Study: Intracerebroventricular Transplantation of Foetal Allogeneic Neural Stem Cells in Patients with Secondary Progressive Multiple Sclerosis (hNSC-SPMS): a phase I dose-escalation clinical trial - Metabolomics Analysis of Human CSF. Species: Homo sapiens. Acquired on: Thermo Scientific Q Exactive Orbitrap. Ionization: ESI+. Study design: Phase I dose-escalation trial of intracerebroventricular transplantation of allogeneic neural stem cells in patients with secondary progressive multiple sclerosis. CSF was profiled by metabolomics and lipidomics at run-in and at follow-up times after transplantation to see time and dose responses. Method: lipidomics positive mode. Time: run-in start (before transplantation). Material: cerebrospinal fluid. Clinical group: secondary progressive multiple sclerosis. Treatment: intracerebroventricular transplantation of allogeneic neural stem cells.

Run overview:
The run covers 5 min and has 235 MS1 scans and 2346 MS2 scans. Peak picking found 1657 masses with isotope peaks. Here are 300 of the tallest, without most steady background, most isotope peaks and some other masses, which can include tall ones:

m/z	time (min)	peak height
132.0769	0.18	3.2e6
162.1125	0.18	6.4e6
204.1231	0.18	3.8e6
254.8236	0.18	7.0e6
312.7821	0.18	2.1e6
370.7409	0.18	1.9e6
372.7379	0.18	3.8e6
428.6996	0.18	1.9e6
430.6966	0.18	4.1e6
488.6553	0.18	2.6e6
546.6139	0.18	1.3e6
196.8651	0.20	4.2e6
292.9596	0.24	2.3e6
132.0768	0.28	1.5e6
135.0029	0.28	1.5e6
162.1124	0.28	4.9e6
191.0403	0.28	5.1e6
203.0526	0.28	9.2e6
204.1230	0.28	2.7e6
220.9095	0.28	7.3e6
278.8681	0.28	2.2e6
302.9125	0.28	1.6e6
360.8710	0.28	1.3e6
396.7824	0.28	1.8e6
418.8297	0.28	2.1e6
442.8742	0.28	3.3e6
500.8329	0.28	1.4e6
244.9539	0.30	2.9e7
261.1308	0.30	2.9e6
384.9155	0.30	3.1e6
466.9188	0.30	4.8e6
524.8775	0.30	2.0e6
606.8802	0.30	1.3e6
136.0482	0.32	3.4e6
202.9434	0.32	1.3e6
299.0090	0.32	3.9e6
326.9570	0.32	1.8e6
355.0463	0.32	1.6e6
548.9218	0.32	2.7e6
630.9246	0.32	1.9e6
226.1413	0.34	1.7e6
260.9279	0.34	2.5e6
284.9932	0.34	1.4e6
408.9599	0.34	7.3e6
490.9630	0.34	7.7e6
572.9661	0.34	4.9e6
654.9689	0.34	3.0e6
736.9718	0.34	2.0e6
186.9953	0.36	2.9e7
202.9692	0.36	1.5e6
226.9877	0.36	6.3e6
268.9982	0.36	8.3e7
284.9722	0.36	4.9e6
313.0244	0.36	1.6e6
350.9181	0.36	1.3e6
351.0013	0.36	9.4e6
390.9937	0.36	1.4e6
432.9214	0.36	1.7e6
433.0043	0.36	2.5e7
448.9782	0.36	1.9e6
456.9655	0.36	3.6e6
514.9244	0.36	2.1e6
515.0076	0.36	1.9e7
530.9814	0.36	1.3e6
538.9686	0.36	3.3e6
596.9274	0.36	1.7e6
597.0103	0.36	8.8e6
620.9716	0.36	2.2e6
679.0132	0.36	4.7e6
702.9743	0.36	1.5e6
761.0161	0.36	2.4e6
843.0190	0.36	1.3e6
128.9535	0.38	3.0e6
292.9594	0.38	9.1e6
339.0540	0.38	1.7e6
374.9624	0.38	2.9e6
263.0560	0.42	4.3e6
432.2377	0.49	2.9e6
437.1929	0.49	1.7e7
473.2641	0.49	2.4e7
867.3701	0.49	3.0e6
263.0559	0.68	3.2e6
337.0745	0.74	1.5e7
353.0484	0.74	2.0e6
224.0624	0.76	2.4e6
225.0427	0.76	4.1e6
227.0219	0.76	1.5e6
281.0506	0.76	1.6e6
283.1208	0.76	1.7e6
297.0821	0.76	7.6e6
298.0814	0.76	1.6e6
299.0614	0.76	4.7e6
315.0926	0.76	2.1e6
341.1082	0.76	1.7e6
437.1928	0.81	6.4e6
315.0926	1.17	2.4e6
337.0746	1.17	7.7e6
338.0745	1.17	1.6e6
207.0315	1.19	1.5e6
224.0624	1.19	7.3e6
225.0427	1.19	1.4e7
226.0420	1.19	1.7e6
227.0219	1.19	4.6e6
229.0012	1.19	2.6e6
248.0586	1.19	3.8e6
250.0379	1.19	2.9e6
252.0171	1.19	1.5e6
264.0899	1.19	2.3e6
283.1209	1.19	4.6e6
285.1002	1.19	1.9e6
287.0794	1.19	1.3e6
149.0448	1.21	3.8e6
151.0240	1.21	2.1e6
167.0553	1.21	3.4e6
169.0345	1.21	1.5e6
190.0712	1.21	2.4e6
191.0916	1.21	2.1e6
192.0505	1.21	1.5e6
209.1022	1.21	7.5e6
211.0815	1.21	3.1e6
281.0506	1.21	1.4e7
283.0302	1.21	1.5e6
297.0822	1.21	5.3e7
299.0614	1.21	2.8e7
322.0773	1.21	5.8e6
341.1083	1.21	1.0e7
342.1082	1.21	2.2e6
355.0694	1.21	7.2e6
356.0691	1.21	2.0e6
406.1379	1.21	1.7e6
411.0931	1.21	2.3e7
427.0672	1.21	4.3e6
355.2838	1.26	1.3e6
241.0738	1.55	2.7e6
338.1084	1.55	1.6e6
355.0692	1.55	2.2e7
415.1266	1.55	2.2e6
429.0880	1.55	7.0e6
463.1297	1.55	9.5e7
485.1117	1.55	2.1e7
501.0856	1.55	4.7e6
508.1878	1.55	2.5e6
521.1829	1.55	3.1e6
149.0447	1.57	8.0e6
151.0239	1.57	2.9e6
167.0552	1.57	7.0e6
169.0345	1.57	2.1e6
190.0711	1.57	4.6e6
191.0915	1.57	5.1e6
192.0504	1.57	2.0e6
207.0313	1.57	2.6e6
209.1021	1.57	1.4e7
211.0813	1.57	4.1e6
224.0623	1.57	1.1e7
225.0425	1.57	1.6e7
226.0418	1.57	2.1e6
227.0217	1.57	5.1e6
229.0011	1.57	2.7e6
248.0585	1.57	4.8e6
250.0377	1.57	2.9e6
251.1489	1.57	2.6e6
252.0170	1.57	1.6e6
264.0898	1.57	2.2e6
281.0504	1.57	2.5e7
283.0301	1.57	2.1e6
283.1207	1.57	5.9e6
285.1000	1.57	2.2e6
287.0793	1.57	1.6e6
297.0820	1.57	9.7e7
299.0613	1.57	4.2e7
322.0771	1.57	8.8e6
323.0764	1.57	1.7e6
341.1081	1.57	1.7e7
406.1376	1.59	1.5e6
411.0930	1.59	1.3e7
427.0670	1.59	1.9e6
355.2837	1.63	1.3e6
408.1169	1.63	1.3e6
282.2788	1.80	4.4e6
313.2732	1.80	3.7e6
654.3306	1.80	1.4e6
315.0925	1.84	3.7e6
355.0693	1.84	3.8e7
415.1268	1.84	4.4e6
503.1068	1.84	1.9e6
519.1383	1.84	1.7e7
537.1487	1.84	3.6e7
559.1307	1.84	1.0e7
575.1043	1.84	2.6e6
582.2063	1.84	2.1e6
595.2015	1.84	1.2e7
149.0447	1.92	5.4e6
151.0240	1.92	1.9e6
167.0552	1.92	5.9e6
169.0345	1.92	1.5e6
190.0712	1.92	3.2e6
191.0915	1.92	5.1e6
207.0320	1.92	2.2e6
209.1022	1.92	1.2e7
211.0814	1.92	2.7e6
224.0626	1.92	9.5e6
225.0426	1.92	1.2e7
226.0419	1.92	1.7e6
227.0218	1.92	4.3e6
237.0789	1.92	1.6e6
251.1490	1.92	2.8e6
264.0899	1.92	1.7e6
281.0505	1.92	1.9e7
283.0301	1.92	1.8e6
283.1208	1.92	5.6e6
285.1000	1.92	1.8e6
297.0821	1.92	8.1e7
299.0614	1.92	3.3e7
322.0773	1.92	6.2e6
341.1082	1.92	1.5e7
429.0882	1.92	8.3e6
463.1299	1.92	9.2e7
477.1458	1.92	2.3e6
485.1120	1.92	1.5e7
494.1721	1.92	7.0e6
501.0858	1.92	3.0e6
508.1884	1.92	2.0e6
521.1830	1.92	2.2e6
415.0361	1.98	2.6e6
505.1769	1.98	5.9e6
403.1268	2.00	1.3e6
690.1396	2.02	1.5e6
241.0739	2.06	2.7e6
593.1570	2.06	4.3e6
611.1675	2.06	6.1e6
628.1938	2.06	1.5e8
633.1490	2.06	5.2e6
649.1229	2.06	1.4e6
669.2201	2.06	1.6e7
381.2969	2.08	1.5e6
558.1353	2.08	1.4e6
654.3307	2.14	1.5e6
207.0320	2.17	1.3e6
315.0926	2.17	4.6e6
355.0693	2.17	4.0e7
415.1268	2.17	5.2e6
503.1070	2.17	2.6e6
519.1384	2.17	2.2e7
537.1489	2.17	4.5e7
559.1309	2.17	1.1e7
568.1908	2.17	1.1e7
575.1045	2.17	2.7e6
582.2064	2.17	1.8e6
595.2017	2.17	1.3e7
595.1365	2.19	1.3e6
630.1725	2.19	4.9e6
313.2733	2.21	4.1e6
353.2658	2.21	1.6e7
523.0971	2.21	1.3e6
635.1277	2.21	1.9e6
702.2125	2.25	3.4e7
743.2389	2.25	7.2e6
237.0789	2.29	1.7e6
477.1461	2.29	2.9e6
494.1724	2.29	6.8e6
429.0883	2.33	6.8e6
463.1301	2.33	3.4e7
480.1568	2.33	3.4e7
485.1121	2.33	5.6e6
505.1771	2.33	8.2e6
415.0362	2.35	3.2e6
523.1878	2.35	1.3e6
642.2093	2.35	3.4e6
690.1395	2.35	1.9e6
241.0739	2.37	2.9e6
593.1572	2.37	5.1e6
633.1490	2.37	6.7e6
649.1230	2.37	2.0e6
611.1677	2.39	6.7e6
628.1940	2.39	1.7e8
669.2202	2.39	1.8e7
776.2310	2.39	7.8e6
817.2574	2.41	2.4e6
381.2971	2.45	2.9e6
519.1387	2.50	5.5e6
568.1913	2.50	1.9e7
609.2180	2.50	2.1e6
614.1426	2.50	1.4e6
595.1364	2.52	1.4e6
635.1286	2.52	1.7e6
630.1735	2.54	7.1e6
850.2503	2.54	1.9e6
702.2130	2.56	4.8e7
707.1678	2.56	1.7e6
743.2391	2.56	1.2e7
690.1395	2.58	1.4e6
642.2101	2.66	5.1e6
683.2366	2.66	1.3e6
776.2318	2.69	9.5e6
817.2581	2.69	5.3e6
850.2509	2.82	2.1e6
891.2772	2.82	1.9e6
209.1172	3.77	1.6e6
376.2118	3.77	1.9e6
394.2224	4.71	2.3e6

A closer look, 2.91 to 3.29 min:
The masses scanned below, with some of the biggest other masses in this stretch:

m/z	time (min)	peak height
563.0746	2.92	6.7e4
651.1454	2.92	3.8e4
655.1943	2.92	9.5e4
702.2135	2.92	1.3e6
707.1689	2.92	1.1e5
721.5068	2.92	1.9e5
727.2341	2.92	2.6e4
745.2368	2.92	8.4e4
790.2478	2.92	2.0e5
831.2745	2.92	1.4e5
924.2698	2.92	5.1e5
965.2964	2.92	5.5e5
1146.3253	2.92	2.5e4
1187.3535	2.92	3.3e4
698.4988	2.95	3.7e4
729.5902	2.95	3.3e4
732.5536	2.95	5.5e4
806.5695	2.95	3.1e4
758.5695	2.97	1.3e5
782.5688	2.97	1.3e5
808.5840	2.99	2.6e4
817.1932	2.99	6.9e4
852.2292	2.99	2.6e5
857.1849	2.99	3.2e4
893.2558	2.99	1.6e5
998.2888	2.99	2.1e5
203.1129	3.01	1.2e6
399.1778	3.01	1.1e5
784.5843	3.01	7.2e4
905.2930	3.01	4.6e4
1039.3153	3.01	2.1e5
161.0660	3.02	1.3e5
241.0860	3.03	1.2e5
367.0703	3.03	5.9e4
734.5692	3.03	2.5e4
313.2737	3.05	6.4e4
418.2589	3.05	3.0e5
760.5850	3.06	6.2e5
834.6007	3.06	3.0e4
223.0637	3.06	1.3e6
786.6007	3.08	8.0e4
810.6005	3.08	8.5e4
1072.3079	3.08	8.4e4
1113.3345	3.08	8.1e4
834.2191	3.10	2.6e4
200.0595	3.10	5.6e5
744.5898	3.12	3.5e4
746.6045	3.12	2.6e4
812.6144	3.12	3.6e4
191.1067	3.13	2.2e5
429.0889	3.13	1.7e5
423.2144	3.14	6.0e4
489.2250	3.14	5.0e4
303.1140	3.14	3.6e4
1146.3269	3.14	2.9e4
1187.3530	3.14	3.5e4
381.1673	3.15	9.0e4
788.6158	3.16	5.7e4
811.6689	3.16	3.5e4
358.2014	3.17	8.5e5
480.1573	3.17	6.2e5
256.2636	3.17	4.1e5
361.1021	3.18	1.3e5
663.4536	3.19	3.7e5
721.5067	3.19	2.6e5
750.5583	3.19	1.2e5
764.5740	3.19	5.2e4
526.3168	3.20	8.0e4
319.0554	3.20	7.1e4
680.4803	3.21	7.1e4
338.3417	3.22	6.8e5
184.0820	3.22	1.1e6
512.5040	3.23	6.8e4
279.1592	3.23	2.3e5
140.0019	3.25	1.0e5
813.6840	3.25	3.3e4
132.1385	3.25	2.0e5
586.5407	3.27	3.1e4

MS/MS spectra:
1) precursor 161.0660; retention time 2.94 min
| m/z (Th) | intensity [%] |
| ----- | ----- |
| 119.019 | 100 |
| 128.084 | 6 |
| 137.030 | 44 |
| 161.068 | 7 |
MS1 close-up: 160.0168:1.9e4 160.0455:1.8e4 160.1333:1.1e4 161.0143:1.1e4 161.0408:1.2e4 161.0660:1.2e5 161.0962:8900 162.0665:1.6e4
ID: Reads as magnesium adduct ion (MgC5H13O4+). A better scan would help confirm this. (p = 0.79)

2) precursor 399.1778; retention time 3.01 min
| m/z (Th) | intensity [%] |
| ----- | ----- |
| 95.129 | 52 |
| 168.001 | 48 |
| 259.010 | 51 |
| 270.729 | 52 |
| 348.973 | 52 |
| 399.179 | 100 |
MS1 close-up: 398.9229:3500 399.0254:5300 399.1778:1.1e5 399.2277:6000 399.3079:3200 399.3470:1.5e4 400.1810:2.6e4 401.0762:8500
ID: The ion is C21H28NaO6+. This ion alone may not settle the call. Some main peaks are unassigned, so the spectrum may be mixed.

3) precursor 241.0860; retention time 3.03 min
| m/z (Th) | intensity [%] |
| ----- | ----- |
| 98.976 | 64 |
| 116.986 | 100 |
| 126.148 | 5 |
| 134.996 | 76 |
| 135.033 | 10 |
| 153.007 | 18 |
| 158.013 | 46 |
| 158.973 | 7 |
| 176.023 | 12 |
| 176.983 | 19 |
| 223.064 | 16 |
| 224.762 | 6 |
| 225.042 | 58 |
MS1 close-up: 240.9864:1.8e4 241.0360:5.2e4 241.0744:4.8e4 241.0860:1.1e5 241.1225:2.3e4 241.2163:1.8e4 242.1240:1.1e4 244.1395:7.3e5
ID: Reads as calcium adduct ion (CaC9H17N2O3+). (p = 0.76) The spectrum may be mixed.

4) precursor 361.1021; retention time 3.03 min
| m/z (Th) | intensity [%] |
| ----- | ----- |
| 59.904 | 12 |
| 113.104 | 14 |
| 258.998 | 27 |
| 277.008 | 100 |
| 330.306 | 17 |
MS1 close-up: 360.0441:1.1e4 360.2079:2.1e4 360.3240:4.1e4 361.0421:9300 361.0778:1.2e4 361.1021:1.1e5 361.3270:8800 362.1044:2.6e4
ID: Tentative formulas, best first: C17H17N2O7+, score 0.08.

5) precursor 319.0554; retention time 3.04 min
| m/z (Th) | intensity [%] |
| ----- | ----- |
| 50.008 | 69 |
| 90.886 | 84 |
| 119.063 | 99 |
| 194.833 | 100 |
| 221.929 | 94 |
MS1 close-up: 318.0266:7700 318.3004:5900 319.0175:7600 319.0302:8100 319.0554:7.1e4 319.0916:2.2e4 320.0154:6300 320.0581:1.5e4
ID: Reads as inorganic or metal-containing ion. (p = 0.65)

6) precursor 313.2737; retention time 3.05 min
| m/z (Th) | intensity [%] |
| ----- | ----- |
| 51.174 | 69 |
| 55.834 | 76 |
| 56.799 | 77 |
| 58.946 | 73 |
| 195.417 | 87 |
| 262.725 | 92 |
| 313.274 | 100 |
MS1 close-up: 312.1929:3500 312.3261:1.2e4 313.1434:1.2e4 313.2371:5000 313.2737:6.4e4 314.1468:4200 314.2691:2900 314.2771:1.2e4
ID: Ion formula probably C19H37O3+. A better scan would help confirm this. Some main peaks are unassigned, so the spectrum may be mixed.

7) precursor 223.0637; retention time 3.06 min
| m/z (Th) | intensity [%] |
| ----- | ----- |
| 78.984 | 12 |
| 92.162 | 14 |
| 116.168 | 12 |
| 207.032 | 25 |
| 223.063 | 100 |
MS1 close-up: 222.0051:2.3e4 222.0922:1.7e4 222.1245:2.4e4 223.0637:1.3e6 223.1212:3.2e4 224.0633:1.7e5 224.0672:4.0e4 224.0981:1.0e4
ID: Ion formula probably C9H19S3+. A better scan would help confirm this.

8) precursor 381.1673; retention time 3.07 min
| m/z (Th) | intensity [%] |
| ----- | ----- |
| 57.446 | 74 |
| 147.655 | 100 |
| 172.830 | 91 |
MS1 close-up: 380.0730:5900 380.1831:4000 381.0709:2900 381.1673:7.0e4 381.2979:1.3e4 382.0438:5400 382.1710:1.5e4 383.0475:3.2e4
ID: The ion is C21H26NaO5+. This ion alone may not settle the call. Some main peaks are unassigned, so the spectrum may be mixed.

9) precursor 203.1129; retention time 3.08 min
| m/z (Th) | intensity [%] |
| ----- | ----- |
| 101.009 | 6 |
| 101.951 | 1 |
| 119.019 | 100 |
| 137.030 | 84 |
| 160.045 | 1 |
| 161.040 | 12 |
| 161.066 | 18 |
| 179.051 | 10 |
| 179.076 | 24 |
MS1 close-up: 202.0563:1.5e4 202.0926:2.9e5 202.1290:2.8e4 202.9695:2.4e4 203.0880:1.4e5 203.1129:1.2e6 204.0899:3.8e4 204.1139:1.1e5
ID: Reads as magnesium adduct ion (MgC8H19O4+). (p = 0.80)

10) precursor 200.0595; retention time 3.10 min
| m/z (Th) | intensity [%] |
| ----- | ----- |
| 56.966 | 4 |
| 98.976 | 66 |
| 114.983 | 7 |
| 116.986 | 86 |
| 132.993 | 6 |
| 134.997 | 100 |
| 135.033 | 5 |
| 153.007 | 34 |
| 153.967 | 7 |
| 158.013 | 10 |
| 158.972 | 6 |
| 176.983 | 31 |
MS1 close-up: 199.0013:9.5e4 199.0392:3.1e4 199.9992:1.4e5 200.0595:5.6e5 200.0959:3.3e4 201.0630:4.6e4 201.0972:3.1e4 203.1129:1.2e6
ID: Reads as calcium adduct ion (CaC8H13N2Na+). (p = 0.68)

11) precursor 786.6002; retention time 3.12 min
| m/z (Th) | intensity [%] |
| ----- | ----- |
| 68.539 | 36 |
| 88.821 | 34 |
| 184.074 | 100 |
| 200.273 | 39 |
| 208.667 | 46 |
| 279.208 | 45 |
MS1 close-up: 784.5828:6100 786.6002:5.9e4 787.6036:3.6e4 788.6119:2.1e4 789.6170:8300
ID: The ion is C44H85NO8P+. A better scan would help confirm this. Some main peaks are unassigned, so the spectrum may be mixed.

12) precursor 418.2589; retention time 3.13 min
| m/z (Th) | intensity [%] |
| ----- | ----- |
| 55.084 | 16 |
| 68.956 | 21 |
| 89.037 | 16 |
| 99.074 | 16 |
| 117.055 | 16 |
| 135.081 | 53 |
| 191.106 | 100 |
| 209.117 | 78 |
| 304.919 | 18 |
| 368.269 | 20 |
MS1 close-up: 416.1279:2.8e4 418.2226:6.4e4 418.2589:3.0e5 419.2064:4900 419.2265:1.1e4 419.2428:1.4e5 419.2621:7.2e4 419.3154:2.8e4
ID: Ion formula probably C24H36NO5+. (p = 0.81). Class: Benzene and substituted derivatives.
Ranked candidates for C24H32O5 [M+NH4]+:
- CC(C)OCC(O)COc1ccc(C(C)(C)c2ccc(OCC3CO3)cc2)cc1 (in silico) (0.14)
- not listed (0.86)

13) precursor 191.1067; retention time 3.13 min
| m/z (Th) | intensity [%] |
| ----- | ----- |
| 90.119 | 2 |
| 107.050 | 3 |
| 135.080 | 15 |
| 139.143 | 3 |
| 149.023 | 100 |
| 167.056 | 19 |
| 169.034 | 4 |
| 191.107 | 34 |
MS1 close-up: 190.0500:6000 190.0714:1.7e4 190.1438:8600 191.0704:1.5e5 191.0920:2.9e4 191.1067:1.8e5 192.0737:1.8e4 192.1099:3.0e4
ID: The ion is C12H15O2+. This ion alone may not settle the call. Some main peaks are unassigned, so the spectrum may be mixed. The spectrum may be mixed.

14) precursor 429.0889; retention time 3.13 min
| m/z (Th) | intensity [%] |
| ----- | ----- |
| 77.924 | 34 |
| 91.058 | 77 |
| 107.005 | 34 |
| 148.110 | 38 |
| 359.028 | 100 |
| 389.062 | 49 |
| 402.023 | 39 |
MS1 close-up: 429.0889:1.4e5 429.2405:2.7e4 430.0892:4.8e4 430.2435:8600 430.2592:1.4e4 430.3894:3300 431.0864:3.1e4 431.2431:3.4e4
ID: Reads as siloxane background ion. A better scan would help confirm this. (p = 0.93)

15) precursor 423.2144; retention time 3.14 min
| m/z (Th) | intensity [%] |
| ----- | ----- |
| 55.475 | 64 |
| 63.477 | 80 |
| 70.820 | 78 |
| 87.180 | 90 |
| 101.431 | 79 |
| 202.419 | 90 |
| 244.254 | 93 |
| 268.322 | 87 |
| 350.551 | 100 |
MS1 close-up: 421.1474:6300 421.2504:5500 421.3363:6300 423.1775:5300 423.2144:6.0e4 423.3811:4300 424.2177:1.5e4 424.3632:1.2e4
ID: Ion formula probably C24H32NaO5+. This ion alone may not settle the call. Some main peaks are unassigned, so the spectrum may be mixed.

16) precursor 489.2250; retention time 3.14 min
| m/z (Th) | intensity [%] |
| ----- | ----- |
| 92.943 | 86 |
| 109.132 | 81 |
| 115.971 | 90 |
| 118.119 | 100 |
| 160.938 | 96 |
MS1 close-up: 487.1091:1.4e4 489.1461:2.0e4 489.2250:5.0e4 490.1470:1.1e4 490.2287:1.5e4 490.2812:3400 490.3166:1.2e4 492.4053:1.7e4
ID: The ion is C28H34NaO6+. This ion alone may not settle the call. Some main peaks are unassigned, so the spectrum may be mixed.

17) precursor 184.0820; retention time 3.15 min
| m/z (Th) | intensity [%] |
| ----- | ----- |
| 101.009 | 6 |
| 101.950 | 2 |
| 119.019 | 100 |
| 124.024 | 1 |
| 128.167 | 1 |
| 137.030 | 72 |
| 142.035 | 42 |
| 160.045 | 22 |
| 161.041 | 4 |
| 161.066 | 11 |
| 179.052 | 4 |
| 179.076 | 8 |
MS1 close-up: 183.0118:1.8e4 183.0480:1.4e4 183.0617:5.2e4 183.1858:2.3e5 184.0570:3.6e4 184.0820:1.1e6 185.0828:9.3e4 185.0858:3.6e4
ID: Reads as magnesium adduct ion (MgC7H14NO3+). (p = 0.67)

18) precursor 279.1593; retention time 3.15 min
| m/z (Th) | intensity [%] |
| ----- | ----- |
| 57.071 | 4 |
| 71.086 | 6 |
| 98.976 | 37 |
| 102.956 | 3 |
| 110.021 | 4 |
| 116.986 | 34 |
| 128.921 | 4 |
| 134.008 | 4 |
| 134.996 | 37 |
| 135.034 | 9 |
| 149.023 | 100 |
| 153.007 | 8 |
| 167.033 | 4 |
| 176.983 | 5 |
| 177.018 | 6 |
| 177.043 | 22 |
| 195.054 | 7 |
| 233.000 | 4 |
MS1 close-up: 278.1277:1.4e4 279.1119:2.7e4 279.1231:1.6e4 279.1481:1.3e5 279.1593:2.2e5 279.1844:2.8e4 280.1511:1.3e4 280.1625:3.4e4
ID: Ion formula probably C16H23O4+. The call may need more than this one scan. Some main peaks are unassigned, so the spectrum may be mixed. The spectrum may be mixed.

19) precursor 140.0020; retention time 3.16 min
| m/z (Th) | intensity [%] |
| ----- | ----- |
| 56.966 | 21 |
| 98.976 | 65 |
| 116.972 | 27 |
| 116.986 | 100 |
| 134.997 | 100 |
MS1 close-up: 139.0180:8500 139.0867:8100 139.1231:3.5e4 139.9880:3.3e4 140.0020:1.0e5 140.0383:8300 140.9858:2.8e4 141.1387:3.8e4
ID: Reads as inorganic or metal-containing ion. (p = 0.80)

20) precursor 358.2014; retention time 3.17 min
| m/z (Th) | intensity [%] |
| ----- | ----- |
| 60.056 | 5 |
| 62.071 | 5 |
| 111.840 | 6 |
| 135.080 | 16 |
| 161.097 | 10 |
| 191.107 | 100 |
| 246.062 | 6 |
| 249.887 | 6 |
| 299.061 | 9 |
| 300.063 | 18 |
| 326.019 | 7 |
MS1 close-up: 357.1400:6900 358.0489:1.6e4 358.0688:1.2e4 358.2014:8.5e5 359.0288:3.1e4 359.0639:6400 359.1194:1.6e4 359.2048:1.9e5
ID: [M+NH4]+ of C21H24O4; best candidate, uncertain: Bisphenol A diglycidyl ether, CC(C)(c1ccc(OCC2CO2)cc1)c1ccc(OCC2CO2)cc1. (p = 0.69). Class: Benzene and substituted derivatives.
Ranked candidates for C21H24O4 [M+NH4]+:
- Bisphenol A diglycidyl ether, CC(C)(c1ccc(OCC2CO2)cc1)c1ccc(OCC2CO2)cc1 (0.69)
- not listed (0.31)

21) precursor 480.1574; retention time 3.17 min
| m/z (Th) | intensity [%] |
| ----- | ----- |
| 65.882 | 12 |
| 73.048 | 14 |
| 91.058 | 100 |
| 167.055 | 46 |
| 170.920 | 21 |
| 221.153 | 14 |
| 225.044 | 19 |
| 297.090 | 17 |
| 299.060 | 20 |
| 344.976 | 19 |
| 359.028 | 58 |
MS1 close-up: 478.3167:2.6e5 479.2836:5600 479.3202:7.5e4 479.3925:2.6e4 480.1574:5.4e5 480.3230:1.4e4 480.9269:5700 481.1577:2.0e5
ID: Reads as siloxane background ion. (p = 0.95)

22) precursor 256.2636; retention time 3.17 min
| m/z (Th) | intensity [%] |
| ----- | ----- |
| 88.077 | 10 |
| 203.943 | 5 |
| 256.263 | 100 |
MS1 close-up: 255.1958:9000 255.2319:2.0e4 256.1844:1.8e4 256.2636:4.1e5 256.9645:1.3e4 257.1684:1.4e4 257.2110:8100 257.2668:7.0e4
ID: The ion is C16H34NO+. A better scan would help confirm this. (p = 0.95).
Ranked candidates for C16H33NO [M+H]+:
- 4-Dodecylmorpholine, CCCCCCCCCCCCN1CCOCC1 (0.36)
- not listed (0.64)

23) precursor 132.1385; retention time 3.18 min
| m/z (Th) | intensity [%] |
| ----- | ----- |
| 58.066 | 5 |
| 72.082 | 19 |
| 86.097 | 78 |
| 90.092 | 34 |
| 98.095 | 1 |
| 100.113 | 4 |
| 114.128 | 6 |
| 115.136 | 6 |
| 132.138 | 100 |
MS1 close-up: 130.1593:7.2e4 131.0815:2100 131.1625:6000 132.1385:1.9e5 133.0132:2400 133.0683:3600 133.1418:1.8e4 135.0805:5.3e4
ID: Losses from the precursor: C3H6 to 90.092, C2H6O to 86.097. Likely formula C7H17NO ([M+H]+, ion C7H18NO+). (p = 0.79). Class: Organonitrogen compounds.
Ranked candidates for C7H17NO [M+H]+:
- N-methyl-N-propylpropan-1-amine oxide, CCC[N+](C)([O-])CCC (in silico) (0.13)
- not listed (0.87)

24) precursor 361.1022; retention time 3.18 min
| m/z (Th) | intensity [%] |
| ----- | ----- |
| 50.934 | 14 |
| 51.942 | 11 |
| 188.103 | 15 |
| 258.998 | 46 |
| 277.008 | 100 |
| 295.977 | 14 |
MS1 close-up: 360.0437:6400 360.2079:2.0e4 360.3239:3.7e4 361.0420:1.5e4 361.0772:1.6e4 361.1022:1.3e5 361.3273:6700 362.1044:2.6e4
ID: No confident match or formula.

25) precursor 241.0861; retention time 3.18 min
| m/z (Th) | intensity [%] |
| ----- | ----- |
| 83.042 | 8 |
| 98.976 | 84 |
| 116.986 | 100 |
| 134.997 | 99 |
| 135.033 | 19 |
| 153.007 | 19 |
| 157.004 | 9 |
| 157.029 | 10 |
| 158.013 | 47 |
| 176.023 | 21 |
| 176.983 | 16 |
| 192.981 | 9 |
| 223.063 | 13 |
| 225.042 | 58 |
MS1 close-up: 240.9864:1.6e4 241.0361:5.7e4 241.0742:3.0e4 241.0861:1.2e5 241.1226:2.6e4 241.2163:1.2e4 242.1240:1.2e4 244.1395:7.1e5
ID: Reads as calcium adduct ion (CaC9H17N2O3+). (p = 0.76) The spectrum may be mixed.

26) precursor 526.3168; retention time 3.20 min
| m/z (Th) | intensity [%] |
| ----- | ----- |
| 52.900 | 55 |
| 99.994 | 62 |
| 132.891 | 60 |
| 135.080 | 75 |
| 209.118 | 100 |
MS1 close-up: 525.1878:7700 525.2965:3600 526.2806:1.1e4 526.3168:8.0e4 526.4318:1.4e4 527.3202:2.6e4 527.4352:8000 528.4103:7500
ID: Ion formula probably C31H44NO6+. A better scan would help confirm this. Some main peaks are unassigned, so the spectrum may be mixed.

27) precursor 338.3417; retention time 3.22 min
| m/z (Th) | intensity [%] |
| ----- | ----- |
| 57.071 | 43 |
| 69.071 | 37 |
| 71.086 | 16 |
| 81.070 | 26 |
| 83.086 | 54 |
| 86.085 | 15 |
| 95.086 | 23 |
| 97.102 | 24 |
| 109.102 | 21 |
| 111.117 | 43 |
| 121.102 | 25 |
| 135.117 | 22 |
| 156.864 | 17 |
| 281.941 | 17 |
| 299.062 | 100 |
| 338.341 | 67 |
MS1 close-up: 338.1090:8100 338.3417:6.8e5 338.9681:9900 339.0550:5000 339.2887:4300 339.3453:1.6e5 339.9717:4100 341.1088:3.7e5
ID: The ion is C22H44NO+. (p = 0.98) Class: Fatty Acyls.

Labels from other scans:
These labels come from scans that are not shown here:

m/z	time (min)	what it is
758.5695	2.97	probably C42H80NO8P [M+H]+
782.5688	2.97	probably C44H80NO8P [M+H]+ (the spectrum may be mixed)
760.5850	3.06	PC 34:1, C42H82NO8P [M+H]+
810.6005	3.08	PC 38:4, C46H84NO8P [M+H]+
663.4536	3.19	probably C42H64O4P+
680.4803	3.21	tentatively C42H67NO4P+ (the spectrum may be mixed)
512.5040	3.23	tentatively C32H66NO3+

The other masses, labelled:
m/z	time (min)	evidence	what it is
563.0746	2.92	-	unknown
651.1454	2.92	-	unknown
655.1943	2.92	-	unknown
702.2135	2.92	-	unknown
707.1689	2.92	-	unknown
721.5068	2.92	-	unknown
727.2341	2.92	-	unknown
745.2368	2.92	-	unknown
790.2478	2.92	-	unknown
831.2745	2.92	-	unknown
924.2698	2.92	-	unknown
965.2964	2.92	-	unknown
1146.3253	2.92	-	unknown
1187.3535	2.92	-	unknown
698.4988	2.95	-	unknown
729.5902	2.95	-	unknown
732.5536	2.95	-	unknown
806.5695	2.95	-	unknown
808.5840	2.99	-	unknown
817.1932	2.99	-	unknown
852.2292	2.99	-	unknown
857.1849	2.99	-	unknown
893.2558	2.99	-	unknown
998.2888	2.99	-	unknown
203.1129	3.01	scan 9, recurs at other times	probably a magnesium adduct ion (perhaps background, or a peak's tail)
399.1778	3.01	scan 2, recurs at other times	probably C21H28NaO6+ (the spectrum may be mixed) (perhaps background, or a peak's tail)
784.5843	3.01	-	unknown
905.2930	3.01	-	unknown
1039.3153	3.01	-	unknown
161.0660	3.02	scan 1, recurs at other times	probably a magnesium adduct ion (perhaps background, or a peak's tail)
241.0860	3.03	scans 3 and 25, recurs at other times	probably a calcium adduct ion (perhaps background, or a peak's tail)
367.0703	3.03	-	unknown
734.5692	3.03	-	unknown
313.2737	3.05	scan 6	tentatively C19H37O3+ (the spectrum may be mixed)
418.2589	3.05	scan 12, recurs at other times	tentatively C24H36NO5+ (perhaps background, or a peak's tail)
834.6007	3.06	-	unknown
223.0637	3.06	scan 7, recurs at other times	tentatively C9H19S3+ (perhaps background, or a peak's tail)
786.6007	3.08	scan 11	probably C44H85NO8P+ (the spectrum may be mixed)
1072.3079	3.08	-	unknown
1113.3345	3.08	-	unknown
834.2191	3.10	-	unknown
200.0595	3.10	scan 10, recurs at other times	probably a calcium adduct ion (perhaps background, or a peak's tail)
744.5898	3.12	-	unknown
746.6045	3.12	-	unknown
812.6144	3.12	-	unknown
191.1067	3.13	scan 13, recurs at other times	probably C12H15O2+ (the spectrum may be mixed) (perhaps background, or a peak's tail)
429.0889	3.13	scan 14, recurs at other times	probably a siloxane background ion (perhaps background, or a peak's tail)
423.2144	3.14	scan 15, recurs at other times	tentatively C24H32NaO5+ (the spectrum may be mixed) (perhaps background, or a peak's tail)
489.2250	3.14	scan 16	probably C28H34NaO6+ (the spectrum may be mixed)
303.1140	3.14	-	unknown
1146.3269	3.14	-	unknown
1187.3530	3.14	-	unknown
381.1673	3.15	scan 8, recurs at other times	probably C21H26NaO5+ (the spectrum may be mixed) (perhaps background, or a peak's tail)
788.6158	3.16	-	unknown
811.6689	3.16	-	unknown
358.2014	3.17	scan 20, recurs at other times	tentatively Bisphenol A diglycidyl ether, C21H24O4 [M+NH4]+, usually a lab contaminant (perhaps background, or a peak's tail)
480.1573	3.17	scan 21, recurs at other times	probably a siloxane background ion (perhaps background, or a peak's tail)
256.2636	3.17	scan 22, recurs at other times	probably C16H34NO+ (perhaps background, or a peak's tail)
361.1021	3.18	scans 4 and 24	unknown
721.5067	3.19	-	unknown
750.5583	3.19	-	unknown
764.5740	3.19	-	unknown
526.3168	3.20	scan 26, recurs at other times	tentatively C31H44NO6+ (the spectrum may be mixed) (perhaps background, or a peak's tail)
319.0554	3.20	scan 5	probably an inorganic or metal-containing ion
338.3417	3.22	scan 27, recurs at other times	C22H44NO+ (perhaps background, or a peak's tail)
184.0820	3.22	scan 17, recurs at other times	probably a magnesium adduct ion (perhaps background, or a peak's tail)
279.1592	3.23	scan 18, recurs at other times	tentatively C16H23O4+ (the spectrum may be mixed) (perhaps background, or a peak's tail)
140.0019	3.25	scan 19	probably an inorganic or metal-containing ion
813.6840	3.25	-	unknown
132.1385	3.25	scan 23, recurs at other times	probably C7H17NO [M+H]+ (perhaps background, or a peak's tail)
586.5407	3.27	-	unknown